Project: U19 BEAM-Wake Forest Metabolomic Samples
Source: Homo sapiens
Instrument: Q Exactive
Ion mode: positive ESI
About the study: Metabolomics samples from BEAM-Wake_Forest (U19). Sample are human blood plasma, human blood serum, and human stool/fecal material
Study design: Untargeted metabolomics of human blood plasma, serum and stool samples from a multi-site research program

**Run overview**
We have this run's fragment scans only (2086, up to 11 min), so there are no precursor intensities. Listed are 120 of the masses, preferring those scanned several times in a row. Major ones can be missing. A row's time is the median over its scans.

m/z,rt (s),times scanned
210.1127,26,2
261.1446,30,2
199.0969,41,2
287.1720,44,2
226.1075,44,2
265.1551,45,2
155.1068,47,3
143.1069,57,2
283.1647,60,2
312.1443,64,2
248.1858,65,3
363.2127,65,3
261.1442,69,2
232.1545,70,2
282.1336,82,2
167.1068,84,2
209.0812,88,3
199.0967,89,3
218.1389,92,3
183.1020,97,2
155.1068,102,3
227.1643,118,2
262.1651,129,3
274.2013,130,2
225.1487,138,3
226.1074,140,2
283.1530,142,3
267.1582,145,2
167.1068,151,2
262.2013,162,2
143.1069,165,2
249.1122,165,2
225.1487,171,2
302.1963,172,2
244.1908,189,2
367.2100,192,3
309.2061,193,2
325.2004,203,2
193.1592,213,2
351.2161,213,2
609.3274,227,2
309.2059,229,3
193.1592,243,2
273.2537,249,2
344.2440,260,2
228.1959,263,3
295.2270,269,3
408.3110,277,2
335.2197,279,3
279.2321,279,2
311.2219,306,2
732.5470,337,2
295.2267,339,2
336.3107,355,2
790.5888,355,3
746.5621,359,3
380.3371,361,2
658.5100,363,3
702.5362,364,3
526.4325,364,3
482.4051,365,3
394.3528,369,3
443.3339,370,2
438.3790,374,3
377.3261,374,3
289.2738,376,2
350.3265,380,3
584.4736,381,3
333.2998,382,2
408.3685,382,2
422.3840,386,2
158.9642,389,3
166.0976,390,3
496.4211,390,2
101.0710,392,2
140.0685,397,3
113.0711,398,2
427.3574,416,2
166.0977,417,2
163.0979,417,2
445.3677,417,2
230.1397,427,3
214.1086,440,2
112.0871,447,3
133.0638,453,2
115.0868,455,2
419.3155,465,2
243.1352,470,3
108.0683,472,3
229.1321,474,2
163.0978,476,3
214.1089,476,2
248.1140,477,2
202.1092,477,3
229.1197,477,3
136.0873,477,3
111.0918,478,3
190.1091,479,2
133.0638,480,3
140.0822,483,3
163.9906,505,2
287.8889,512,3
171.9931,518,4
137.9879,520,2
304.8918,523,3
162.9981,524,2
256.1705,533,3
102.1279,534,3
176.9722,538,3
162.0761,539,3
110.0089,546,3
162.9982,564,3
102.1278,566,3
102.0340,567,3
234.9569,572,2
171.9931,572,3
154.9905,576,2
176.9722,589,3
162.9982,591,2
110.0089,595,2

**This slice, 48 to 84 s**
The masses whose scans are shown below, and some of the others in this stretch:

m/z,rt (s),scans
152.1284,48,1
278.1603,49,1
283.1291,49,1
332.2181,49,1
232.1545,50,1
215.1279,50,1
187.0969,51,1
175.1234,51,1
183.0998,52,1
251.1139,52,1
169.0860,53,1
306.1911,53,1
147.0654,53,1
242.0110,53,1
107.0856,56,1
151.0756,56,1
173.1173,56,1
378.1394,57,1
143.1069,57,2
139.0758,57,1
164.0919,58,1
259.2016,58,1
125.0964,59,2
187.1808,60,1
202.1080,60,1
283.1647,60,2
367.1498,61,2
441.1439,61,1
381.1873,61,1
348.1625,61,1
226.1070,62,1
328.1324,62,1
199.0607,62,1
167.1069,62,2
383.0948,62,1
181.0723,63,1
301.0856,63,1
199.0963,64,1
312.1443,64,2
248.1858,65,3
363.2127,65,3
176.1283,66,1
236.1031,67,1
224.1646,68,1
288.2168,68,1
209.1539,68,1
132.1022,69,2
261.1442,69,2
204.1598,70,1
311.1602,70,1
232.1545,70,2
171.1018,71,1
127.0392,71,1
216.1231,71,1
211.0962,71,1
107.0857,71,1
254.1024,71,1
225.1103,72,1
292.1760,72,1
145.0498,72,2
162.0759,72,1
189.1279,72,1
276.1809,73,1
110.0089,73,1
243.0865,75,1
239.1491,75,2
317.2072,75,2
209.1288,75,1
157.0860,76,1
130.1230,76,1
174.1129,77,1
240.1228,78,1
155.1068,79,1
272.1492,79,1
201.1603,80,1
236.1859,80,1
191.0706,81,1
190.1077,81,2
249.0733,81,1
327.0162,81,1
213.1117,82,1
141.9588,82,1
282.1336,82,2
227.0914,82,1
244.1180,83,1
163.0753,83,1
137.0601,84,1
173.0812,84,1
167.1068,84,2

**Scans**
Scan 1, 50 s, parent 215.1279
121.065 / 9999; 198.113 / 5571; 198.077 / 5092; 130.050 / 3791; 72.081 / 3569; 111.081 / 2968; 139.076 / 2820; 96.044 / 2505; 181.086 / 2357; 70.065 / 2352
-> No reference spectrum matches. No formula scored well. By mass alone: 139.076 C8H11O2+, 111.081 C7H11O+, 72.081 C4H10N+, 70.065 C4H8N+. Commonly read as 70.065 (proline immonium), though other structures fit.

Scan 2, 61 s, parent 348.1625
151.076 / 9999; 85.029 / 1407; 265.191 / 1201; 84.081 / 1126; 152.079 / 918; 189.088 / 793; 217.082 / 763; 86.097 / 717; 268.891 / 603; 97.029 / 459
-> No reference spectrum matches. Candidate ion formulas, none certain: C19H26NO3S+ 0.10. By mass alone: 86.097 C5H12N+, 85.029 C4H5O2+, 84.081 C5H10N+.

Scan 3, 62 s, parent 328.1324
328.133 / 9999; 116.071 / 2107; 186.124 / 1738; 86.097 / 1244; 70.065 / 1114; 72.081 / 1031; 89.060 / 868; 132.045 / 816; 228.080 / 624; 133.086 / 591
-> Assigned product ions: 186.124 C8H16N3O2+, 132.045 C8H6NO+, 116.071 C5H10NO2+, 86.097 C5H12N+, 72.081 C4H10N+, 70.065 C4H8N+. Ion formula probably C14H22N3O4S+. Confidence 0.55.

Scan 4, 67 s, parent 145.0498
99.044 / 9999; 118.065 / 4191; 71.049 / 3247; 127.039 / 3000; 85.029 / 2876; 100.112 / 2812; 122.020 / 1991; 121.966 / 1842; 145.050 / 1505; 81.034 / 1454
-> Fragments: 99.044 C5H7O2+, 71.049 C4H7O+. Composition C6H9O4+; not identified further. Confidence 1.00.

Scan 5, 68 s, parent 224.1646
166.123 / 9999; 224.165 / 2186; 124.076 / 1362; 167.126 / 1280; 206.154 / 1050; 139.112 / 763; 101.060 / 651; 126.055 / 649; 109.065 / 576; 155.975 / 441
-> Assigned ions: 206.154 C13H20NO+, 166.123 C10H16NO+, 124.076 C7H10NO+. Composition C13H22NO2+; not identified further. Confidence 1.00.

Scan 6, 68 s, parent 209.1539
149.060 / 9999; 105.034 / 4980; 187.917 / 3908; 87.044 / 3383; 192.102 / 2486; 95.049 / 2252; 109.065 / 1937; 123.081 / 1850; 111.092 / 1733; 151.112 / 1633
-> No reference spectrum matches. No formula scored well. By mass alone: 151.112 C10H15O+, 123.081 C8H11O+, 109.065 C7H9O+, 95.049 C6H7O+, 87.044 C4H7O2+.

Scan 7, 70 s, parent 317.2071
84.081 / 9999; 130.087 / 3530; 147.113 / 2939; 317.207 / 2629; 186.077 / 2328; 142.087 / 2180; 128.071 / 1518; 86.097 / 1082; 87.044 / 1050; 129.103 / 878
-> Assigned ions: 186.077 C8H12NO4+, 147.113 C6H15N2O2+, 130.087 C6H12NO2+, 84.081 C5H10N+. Likely formula C15H28N2O5 ([M+H]+, ion C15H29N2O5+). Confidence 0.78. Likely class: Carboxylic acids and derivatives.
Candidates for C15H28N2O5 [M+H]+, with the chance of each: 9-[[(5S)-5-amino-5-carboxypentyl]amino]-9-oxononanoic acid, NC(CCCCNC(=O)CCCCCCCC(=O)O)C(=O)O (0.13); 9-[[(1S)-5-amino-1-carboxypentyl]amino]-9-oxononanoic acid, NCCCCC(NC(=O)CCCCCCCC(=O)O)C(=O)O (in silico) (0.04); other (0.83)

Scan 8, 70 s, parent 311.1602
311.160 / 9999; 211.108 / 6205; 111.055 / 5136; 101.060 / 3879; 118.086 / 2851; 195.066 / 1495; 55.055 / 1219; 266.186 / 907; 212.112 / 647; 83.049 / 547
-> Fragment formulas: 211.108 C10H15N2O3+, 195.066 C10H11O4+, 118.086 C5H12NO2+, 111.055 C5H7N2O+, 101.060 C5H9O2+, 55.055 C4H7+. Ion C15H23N2O5+; neutral C15H22N2O5, RDBE 6; structure open.

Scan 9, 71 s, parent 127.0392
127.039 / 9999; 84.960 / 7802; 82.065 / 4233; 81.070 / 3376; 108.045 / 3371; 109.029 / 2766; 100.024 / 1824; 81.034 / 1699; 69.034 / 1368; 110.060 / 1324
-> Composition C6H7O3+; not identified further. A better scan would help confirm this. Some main peaks are unassigned, so the spectrum may be mixed.

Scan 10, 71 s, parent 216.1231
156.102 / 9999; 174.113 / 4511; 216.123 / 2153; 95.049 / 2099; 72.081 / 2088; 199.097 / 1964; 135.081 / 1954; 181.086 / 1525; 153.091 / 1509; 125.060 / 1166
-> Fragments: 174.113 C8H16NO3+, 156.102 C8H14NO2+. Composition C10H18NO4+; not identified further. Confidence 1.00.

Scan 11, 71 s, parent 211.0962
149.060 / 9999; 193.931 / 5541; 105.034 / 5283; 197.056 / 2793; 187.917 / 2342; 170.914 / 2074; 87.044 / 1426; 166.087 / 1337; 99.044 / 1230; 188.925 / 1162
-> Fragments: 149.060 C9H9O2+, 105.034 C7H5O+, 99.044 C5H7O2+, 87.044 C4H7O2+. Ion formula probably C11H15O4+.

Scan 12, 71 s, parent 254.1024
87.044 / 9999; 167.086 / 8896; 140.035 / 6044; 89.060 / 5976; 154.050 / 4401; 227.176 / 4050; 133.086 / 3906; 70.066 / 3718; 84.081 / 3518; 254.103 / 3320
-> Fragments: 154.050 C7H8NO3+, 140.035 C6H6NO3+, 133.086 C6H13O3+, 89.060 C4H9O2+, 87.044 C4H7O2+, 70.066 C4H8N+. Likely formula C12H15NO5 ([M+H]+, ion C12H16NO5+). Confidence 0.84.

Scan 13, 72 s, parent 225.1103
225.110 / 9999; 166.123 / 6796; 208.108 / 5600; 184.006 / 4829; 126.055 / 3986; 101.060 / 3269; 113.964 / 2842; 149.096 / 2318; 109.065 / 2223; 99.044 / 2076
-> Ion formula probably C10H18NaO4+. A better scan would help confirm this.

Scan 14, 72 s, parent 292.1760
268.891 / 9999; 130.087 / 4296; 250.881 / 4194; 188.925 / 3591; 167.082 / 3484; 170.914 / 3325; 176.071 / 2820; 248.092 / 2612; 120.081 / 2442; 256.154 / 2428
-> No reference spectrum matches. No formula scored well. Losses from the precursor: 2 H2O to 256.154. By mass alone: 167.082 C8H11N2O2+, 130.087 C6H12NO2+.

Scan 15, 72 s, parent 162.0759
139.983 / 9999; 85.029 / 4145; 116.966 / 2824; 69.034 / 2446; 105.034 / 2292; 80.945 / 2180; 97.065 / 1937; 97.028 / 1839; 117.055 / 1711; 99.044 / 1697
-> Ion formula probably C6H12NO4+. Some main peaks are unassigned, so the spectrum may be mixed.

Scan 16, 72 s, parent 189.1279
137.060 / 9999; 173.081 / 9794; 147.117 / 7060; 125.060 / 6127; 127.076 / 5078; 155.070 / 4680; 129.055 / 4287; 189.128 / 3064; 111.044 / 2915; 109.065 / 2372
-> Ion formula probably C13H17O+. May be an in-source fragment. Some main peaks are unassigned, so the spectrum may be mixed.

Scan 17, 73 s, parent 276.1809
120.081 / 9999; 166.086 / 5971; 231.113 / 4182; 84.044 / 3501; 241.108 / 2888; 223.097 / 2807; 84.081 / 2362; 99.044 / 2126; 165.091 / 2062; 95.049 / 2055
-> A weak lead: CAR 6:0;O, C13H25NO5, [M+H]+. A better scan would help confirm this. Confidence 0.58.

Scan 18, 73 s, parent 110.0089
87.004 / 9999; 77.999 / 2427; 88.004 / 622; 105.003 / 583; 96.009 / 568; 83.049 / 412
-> Probably not a sample metabolite as such: magnesium adduct ion, MgC3H4NO2+. Confidence 0.94.

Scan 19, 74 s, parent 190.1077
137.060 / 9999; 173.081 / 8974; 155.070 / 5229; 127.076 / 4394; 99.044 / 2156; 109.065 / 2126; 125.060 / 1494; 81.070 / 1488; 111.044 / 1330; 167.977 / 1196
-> Fragments: 173.081 C8H13O4+, 155.070 C8H11O3+, 137.060 C8H9O2+. Composition C8H16NO4+; not identified further. Confidence 1.00.

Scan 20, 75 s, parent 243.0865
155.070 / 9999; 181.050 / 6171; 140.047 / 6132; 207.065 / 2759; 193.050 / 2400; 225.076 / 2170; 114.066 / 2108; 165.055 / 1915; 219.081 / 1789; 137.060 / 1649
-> [M+H]+ of C11H14O6; a weak lead is 2,3-dihydroxy-1-(4-hydroxy-3,5-dimethoxyphenyl)propan-1-one, COc1cc(C(=O)C(O)CO)cc(OC)c1O or something close to it. Confidence 0.51. Likely class: Organooxygen compounds.
Candidates for C11H14O6 [M+H]+, with the chance of each: 2,3-dihydroxy-1-(4-hydroxy-3,5-dimethoxyphenyl)propan-1-one, COc1cc(C(=O)C(O)CO)cc(OC)c1O (0.42); other (0.58)

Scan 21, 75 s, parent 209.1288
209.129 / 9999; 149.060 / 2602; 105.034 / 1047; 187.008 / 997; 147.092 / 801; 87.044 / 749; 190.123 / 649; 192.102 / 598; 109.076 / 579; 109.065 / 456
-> Fragments: 192.102 C11H14NO2+, 149.060 C9H9O2+, 147.092 C9H11N2+, 109.076 C6H9N2+, 105.034 C7H5O+, 87.044 C4H7O2+. Composition C11H17N2O2+; not identified further. Confidence 0.98.

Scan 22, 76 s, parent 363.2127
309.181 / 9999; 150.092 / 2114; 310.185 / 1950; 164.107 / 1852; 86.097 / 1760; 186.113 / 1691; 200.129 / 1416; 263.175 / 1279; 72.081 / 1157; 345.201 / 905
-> Assigned ions: 309.181 C16H25N2O4+, 150.092 C9H12NO+. Likely formula C16H30N2O7 ([M+H]+, ion C16H31N2O7+). Confidence 0.84.

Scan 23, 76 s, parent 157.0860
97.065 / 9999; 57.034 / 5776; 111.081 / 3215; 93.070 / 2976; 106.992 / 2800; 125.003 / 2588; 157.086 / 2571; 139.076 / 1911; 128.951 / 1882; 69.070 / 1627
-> Fragment formulas: 111.081 C7H11O+, 97.065 C6H9O+, 93.070 C7H9+, 57.034 C3H5O+. Likely formula C8H12O3 ([M+H]+, ion C8H13O3+). Confidence 0.75.

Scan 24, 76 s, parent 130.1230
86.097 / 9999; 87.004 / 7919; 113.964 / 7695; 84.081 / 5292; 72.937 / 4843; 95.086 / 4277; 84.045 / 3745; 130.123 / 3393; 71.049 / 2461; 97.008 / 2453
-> Peaks explained: 95.086 C7H11+, 86.097 C5H12N+, 84.081 C5H10N+. Ion formula probably C7H16NO+. Some main peaks are unassigned, so the spectrum may be mixed.

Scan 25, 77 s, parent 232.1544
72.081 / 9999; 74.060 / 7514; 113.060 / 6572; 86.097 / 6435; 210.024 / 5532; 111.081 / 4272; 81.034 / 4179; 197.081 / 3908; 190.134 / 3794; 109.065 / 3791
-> Assigned ions: 113.060 C6H9O2+, 74.060 C3H8NO+, 72.081 C4H10N+. Composition C11H22NO4+; not identified further. Confidence 1.00. Likely class: Carboxylic acids and derivatives.

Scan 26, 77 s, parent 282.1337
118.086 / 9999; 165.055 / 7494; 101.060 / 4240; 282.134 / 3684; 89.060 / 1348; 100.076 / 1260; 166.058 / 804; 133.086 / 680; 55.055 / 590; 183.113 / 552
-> Assigned product ions: 165.055 C9H9O3+, 118.086 C5H12NO2+. Likely formula C14H19NO5 ([M+H]+, ion C14H20NO5+). Confidence 0.72.

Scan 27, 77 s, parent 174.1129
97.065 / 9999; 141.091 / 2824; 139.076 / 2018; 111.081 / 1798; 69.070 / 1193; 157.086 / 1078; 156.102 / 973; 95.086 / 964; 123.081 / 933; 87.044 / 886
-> Appears at about the same time as scan 23, and together they fit one molecule, C8H12O3, as [M+H]+ there and [M+NH4]+ here. The ion is then C8H16NO3+.

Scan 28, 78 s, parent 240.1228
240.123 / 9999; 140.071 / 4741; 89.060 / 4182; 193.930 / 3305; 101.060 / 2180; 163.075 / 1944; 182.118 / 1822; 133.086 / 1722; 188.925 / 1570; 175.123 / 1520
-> Assigned ions: 163.075 C10H11O2+, 140.071 C7H10NO2+, 101.060 C5H9O2+, 89.060 C4H9O2+. Composition C12H18NO4+; not identified further. Confidence 0.99.

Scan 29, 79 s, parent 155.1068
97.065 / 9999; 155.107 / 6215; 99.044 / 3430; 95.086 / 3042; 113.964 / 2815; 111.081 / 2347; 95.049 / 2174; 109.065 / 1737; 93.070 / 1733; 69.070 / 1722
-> Fragment formulas: 99.044 C5H7O2+, 97.065 C6H9O+, 95.086 C7H11+. Composition C9H15O2+; not identified further. Confidence 1.00.

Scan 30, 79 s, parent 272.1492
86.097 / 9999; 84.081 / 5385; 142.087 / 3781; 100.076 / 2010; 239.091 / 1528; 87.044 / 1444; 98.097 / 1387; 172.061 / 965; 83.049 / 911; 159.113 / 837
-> Assigned ions: 86.097 C5H12N+, 84.081 C5H10N+. Ion formula probably C13H22NO5+. Confidence 0.59.

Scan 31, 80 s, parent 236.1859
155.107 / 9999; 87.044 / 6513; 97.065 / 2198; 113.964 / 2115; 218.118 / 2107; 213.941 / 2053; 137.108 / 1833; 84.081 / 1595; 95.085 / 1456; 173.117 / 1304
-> Assigned product ions: 155.107 C9H15O2+, 87.044 C4H7O2+. Likely formula C11H22O4 ([M+NH4]+, ion C11H26NO4+). Confidence 0.74.

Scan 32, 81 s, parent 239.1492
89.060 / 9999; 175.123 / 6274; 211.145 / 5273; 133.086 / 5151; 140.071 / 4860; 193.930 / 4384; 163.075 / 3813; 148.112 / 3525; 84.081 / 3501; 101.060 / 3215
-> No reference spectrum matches. No formula scored well. By mass alone: 140.071 C7H10NO2+, 133.086 C6H13O3+, 89.060 C4H9O2+, 84.081 C5H10N+. Commonly read as 133.086 (polyethylene glycol unit), 89.060 (polyethylene glycol unit), 84.081 (lysine or pipecolate immonium), though other structures fit.

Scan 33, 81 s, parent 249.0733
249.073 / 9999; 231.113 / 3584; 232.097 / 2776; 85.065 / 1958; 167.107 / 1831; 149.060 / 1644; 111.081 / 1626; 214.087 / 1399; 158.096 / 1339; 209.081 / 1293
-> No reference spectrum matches. No formula scored well. By mass alone: 111.081 C7H11O+, 85.065 C5H9O+.

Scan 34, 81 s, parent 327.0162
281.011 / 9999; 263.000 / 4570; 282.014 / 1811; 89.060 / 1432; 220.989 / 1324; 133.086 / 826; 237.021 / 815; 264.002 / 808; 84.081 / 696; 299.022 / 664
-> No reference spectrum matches. No formula scored well. Losses from the precursor: CH2O2 to 281.011, CH2O2 + H2O to 263.000. By mass alone: 89.060 C4H9O2+, 84.081 C5H10N+.

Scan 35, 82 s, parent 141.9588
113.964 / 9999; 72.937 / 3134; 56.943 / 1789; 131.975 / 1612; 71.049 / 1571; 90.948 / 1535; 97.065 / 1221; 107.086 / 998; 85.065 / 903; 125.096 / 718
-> Probably not a sample metabolite as such: iron adduct ion, FeC3H4NO2+. Confidence 0.97.

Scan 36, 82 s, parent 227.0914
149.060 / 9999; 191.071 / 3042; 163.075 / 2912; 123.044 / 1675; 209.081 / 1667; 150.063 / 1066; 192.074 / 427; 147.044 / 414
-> Assigned product ions: 191.071 C11H11O3+, 149.060 C9H9O2+. [M+H]+ of C11H14O5; a weak lead is 4-Hydroxy-5-(3,5-dihydroxyphenyl)valeric acid, O=C(O)CCC(O)Cc1cc(O)cc(O)c1 or something close to it. Confidence 0.51.
Candidates for C11H14O5 [M+H]+, with the chance of each: 4-Hydroxy-5-(3,5-dihydroxyphenyl)valeric acid, O=C(O)CCC(O)Cc1cc(O)cc(O)c1 (0.40); 4-(2,4-dihydroxyphenyl)-4-hydroxypentanoic acid, CC(O)(CCC(=O)O)c1ccc(O)cc1O (0.05); 4-(3,5-dihydroxyphenyl)-4-hydroxypentanoic acid, CC(O)(CCC(=O)O)c1cc(O)cc(O)c1 (0.05); other (0.50)

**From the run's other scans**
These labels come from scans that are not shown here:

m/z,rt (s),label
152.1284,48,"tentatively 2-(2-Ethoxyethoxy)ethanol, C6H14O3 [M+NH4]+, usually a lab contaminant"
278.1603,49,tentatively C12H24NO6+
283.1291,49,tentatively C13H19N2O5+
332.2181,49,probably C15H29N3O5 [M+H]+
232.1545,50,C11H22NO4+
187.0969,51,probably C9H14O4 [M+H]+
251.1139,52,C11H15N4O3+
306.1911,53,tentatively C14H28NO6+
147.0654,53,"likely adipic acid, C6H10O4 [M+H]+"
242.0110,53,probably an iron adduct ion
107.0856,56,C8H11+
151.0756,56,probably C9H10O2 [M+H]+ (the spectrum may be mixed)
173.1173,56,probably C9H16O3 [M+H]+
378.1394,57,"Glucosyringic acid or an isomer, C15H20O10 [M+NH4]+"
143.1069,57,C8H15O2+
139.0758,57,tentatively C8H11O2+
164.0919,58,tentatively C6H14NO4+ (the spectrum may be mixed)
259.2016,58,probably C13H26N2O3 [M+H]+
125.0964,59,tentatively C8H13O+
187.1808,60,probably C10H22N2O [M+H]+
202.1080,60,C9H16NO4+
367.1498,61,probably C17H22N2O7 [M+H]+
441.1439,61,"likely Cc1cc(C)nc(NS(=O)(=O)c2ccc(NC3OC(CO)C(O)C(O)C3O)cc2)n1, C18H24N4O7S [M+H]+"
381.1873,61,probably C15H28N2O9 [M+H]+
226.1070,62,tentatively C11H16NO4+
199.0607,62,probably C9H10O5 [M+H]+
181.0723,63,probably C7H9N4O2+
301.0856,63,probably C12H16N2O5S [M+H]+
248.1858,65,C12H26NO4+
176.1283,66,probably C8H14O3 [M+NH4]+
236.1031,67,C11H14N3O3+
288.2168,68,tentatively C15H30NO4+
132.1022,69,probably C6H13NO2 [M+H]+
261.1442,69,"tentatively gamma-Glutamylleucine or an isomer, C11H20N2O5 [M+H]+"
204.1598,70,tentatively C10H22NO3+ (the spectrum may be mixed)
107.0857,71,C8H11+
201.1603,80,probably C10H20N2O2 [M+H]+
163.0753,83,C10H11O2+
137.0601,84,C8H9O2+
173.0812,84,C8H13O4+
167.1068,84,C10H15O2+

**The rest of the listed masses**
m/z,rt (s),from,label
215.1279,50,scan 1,not assigned
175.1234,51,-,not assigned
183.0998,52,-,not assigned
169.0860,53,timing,probably [M+H-H2O]+ of the molecule that gives 187.0969 (C9H14O4)
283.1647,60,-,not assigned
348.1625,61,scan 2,not assigned
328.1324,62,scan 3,tentatively C14H22N3O4S+
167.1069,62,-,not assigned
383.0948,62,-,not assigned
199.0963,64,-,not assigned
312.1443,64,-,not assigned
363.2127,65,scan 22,probably C16H30N2O7 [M+H]+
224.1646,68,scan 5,C13H22NO2+
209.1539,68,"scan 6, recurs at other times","not assigned (perhaps background, or a peak's tail)"
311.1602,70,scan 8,C15H23N2O5+
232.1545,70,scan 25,C11H22NO4+
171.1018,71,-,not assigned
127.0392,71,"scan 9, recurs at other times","probably C6H7O3+ (the spectrum may be mixed) (perhaps background, or a peak's tail)"
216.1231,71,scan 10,C10H18NO4+
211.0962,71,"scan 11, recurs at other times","tentatively C11H15O4+ (perhaps background, or a peak's tail)"
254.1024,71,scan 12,probably C12H15NO5 [M+H]+
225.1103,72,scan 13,tentatively C10H18NaO4+
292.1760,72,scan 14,not assigned
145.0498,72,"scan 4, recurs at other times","C6H9O4+ (perhaps background, or a peak's tail)"
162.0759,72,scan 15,tentatively C6H12NO4+ (the spectrum may be mixed)
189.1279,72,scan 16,tentatively C13H17O+ (the spectrum may be mixed)
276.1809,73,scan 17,"tentatively CAR 6:0;O, C13H25NO5 [M+H]+"
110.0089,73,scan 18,probably a magnesium adduct ion
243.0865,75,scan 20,"tentatively 2,3-dihydroxy-1-(4-hydroxy-3,5-dimethoxyphenyl)propan-1-one or an isomer, C11H14O6 [M+H]+"
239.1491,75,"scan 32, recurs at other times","not assigned (perhaps background, or a peak's tail)"
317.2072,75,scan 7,probably C15H28N2O5 [M+H]+
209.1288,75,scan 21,C11H17N2O2+
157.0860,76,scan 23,probably C8H12O3 [M+H]+
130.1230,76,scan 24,tentatively C7H16NO+ (the spectrum may be mixed)
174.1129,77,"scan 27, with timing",probably [M+NH4]+ of the molecule that gives 157.0860 (C8H12O3)
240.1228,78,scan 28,C12H18NO4+
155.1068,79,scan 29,C9H15O2+
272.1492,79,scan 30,tentatively C13H22NO5+
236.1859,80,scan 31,probably C11H22O4 [M+NH4]+
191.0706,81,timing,probably [M+H-2H2O]+ of the molecule that gives 227.0914 (C11H14O5)
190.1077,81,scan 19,C8H16NO4+
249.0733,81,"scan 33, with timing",probably [M+Na]+ of the molecule that gives 227.0914 (C11H14O5)
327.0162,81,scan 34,not assigned
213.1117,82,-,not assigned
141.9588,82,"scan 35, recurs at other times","probably an iron adduct ion (perhaps background, or a peak's tail)"
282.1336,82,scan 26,probably C14H19NO5 [M+H]+
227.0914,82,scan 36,"tentatively 4-Hydroxy-5-(3,5-dihydroxyphenyl)valeric acid or an isomer, C11H14O5 [M+H]+"
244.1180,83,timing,probably [M+NH4]+ of the molecule that gives 227.0914 (C11H14O5)

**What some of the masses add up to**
- At 51 s, 2 masses probably come from one molecule, C9H14O4: 187.0969 [M+H]+ and 169.0860 [M+H-H2O]+.
- At 76 s, 2 masses probably come from one molecule, C8H12O3: 157.0860 [M+H]+ and 174.1129 [M+NH4]+.
- At 82 s, 4 masses probably come from one molecule, tentatively 4-Hydroxy-5-(3,5-dihydroxyphenyl)valeric acid or an isomer (C11H14O5): 227.0914 [M+H]+, 249.0733 [M+Na]+, 244.1180 [M+NH4]+ and 191.0706 [M+H-2H2O]+.